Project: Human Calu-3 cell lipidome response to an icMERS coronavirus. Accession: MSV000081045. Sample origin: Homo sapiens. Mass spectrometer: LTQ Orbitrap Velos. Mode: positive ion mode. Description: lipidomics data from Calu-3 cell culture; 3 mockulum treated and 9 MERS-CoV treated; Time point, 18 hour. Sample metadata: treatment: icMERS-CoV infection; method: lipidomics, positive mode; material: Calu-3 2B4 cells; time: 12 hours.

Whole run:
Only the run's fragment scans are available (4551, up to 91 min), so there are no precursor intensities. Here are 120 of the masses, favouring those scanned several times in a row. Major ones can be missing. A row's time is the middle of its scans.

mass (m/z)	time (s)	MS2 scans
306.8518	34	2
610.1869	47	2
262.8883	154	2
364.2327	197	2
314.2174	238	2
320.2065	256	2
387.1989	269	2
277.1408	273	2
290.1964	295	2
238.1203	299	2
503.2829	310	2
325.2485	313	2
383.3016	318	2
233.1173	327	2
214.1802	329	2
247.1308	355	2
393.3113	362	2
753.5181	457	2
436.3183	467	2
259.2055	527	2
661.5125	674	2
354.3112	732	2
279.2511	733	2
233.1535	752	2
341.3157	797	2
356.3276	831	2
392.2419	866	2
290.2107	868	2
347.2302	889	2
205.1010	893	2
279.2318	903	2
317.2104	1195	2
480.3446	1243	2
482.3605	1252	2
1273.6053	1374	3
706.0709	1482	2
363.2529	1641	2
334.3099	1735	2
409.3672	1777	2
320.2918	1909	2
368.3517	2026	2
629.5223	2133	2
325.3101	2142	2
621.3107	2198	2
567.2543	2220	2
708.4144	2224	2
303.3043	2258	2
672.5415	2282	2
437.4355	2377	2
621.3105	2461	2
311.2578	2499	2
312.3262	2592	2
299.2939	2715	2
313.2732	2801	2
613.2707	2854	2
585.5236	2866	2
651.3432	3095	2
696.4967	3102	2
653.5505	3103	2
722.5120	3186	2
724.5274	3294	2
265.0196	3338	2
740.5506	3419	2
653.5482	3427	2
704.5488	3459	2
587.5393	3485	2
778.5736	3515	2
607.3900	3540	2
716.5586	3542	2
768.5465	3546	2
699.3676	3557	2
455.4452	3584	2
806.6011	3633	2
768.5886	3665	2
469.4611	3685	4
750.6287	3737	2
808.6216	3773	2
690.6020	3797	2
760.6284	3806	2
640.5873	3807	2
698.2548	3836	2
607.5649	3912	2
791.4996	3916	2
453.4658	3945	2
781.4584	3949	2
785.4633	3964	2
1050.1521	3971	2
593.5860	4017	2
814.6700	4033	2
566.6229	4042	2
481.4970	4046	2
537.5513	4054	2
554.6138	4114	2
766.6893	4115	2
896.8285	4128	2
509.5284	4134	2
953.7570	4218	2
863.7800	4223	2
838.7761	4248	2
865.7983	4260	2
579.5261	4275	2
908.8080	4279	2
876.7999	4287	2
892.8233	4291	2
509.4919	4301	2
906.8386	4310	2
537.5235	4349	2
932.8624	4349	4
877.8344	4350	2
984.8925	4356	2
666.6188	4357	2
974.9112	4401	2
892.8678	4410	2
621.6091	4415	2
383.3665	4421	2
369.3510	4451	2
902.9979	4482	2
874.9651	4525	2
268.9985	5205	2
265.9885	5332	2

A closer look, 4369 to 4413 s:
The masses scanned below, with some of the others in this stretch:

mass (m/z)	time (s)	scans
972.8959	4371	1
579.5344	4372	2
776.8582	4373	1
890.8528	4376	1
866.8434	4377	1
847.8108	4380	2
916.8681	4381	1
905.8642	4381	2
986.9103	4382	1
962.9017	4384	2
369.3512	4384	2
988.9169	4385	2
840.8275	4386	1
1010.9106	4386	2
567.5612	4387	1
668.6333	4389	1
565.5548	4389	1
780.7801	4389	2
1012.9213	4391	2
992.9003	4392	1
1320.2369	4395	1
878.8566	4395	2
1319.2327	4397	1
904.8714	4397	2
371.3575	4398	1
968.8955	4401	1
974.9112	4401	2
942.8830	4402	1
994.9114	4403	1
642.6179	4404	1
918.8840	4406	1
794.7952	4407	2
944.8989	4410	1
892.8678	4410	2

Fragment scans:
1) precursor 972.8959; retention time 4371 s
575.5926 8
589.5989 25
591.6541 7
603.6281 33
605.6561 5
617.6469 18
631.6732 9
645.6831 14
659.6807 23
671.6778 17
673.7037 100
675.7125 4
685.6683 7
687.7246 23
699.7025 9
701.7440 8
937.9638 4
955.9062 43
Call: Best ion formula, uncertain: C62H118NO6+.

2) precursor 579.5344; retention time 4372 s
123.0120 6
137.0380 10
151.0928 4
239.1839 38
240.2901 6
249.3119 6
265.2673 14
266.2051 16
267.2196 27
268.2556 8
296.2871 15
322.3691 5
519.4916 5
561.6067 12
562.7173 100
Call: Ion formula C37H71O4+; adduct and structure open. A better scan would help confirm this.

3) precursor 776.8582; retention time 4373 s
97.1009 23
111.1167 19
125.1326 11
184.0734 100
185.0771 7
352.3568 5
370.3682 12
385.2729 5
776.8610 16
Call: Fragments with one fitting formula: 125.1326 C9H17+, 111.1167 C8H15+, 97.1009 C7H13+. Formula: undetermined. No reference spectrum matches.

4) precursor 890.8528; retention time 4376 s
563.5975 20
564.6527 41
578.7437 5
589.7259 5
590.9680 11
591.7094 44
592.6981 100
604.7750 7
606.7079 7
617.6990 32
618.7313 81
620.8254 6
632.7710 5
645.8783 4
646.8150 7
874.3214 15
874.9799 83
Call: Best ion formula, uncertain: C57H112NO5+.

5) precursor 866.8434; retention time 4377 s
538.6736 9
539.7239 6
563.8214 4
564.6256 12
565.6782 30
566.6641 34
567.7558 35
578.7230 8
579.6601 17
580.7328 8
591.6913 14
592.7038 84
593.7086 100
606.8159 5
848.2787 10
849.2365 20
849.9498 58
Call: Best ion formula, uncertain: C55H110NO5+. What was isolated is the M+2 isotope of that ion.

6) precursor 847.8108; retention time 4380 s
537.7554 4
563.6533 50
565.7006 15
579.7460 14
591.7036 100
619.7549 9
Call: Best ion formula, uncertain: C55H107O5+. A better scan would help confirm this.

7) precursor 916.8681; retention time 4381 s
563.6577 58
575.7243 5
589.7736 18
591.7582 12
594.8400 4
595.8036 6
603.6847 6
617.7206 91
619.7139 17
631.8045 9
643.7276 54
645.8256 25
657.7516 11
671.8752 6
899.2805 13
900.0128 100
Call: Best ion formula, uncertain: C59H114NO5+. A better scan would help confirm this.

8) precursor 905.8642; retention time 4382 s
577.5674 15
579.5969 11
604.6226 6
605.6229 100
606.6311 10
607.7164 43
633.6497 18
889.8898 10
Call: Best ion formula, uncertain: C57H113N2O5+. A better scan would help confirm this. Estimated probability 0.73.
Peaks:
- 605.6229: C41H81O2+
- 577.5674: C37H73N2O2+

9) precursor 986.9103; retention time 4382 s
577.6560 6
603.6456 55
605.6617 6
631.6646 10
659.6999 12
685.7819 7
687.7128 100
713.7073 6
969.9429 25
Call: Ion formula C63H120NO6+; adduct and structure open. A better scan would help confirm this.

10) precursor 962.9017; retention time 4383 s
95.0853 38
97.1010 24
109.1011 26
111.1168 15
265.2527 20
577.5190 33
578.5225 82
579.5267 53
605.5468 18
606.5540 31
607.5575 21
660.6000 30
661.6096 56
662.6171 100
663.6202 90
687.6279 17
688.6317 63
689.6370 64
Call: Best ion formula, uncertain: C61H118NO6+. What was isolated is the M+2 isotope of that ion.

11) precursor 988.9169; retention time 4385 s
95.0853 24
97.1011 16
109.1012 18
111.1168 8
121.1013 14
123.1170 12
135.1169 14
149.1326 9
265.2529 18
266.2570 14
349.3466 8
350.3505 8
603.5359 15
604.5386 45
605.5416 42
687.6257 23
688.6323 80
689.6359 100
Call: Best ion formula, uncertain: C63H120NO6+. What was isolated is the M+2 isotope of that ion.

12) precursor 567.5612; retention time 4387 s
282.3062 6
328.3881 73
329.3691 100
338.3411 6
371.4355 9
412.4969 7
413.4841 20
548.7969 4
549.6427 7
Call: Best ion formula, uncertain: C39H71N2+. A better scan would help confirm this.

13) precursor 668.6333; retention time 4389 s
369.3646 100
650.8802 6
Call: Ion formula C45H82NO2+; adduct and structure open. A better scan would help confirm this. Much of the strong signal is not assigned to this ion.

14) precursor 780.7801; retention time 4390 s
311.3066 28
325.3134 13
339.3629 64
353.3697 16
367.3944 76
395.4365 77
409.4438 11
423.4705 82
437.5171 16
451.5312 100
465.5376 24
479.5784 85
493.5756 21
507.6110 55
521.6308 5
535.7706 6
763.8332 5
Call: Best ion formula, uncertain: C50H102NO4+. A better scan would help confirm this.

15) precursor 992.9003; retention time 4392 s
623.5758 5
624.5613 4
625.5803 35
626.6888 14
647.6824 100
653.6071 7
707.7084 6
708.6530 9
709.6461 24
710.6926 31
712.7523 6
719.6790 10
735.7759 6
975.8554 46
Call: Best ion formula, uncertain: C65H118NO5+. A better scan would help confirm this.

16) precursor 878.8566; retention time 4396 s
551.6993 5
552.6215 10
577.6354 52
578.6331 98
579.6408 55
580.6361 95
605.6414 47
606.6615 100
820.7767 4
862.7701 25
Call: Best ion formula, uncertain: C56H112NO5+. A better scan would help confirm this.

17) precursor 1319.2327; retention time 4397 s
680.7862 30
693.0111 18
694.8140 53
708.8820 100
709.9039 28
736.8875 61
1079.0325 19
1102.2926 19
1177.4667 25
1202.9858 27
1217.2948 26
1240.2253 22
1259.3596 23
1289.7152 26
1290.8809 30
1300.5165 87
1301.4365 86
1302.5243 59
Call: Best ion formula, uncertain: C90H160NO4+. Another ion of the same compound would help confirm this. Much of the strong signal is not assigned to this ion.

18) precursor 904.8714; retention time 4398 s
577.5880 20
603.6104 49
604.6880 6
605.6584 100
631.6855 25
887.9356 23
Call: Best ion formula, uncertain: C58H114NO5+. A better scan would help confirm this.

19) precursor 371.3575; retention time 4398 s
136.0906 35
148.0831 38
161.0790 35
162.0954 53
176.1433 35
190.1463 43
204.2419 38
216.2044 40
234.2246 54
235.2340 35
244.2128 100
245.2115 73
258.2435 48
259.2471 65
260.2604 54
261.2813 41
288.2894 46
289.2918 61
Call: Formula: undetermined. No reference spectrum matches.

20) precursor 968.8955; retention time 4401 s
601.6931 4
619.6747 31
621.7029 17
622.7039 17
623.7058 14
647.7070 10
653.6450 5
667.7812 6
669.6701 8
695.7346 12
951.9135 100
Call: Best ion formula, uncertain: C63H118NO5+. A better scan would help confirm this.

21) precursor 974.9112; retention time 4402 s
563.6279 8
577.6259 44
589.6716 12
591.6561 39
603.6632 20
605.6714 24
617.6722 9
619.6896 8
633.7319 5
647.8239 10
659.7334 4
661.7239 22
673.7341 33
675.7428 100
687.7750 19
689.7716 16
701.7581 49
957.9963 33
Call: Best ion formula, uncertain: C62H120NO6+.

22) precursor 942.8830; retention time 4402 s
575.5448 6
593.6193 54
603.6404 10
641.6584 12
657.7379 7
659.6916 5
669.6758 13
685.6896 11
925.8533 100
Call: Best ion formula, uncertain: C61H116NO5+. A better scan would help confirm this.

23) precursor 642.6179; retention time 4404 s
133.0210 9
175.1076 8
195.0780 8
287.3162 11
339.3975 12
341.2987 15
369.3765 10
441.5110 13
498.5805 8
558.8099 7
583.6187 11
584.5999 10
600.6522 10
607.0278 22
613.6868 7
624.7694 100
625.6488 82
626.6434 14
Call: Best ion formula, uncertain: C43H80NO2+.

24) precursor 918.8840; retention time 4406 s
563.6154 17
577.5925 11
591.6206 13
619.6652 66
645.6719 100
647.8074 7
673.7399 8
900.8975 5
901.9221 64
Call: Best ion formula, uncertain: C59H116NO5+. A better scan would help confirm this.

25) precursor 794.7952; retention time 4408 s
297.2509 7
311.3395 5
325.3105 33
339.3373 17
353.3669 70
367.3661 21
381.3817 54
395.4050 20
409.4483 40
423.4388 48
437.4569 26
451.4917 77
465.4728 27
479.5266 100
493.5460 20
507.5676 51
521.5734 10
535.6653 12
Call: Best ion formula, uncertain: C51H104NO4+.

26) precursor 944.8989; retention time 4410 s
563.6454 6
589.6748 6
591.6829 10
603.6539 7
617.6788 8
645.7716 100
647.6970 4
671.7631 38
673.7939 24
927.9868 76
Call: Best ion formula, uncertain: C61H118NO5+. A better scan would help confirm this.

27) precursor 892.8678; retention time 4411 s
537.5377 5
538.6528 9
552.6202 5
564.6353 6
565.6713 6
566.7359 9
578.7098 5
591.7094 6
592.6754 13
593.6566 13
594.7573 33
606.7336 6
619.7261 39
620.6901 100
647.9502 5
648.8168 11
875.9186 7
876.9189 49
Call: Best ion formula, uncertain: C57H114NO5+. A better scan would help confirm this.

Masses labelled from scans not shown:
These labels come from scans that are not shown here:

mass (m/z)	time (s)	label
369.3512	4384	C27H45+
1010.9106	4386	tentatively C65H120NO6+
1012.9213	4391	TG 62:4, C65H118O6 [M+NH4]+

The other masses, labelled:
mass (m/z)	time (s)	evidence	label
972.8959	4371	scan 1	tentatively C62H118NO6+
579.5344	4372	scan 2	probably C37H71O4+
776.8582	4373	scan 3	unknown
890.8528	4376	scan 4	tentatively C57H112NO5+
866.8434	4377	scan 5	perhaps an isotope peak of C55H110NO5+
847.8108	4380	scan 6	tentatively C55H107O5+
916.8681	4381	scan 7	tentatively C59H114NO5+
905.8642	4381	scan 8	tentatively C57H113N2O5+
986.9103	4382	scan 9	probably C63H120NO6+
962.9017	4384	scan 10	perhaps an isotope peak of C61H118NO6+
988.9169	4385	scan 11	perhaps an isotope peak of C63H120NO6+
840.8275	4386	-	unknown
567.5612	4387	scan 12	tentatively C39H71N2+
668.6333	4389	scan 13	probably C45H82NO2+ (the spectrum may be mixed)
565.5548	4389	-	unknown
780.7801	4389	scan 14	tentatively C50H102NO4+
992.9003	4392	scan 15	tentatively C65H118NO5+
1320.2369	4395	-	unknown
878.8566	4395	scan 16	tentatively C56H112NO5+
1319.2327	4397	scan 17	tentatively C90H160NO4+ (the spectrum may be mixed)
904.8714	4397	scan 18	tentatively C58H114NO5+
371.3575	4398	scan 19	unknown
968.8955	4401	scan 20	tentatively C63H118NO5+
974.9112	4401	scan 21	tentatively C62H120NO6+
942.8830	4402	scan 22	tentatively C61H116NO5+
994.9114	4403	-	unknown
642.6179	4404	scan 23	tentatively C43H80NO2+
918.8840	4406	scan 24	tentatively C59H116NO5+
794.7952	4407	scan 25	tentatively C51H104NO4+
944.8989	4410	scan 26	tentatively C61H118NO5+
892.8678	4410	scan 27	tentatively C57H114NO5+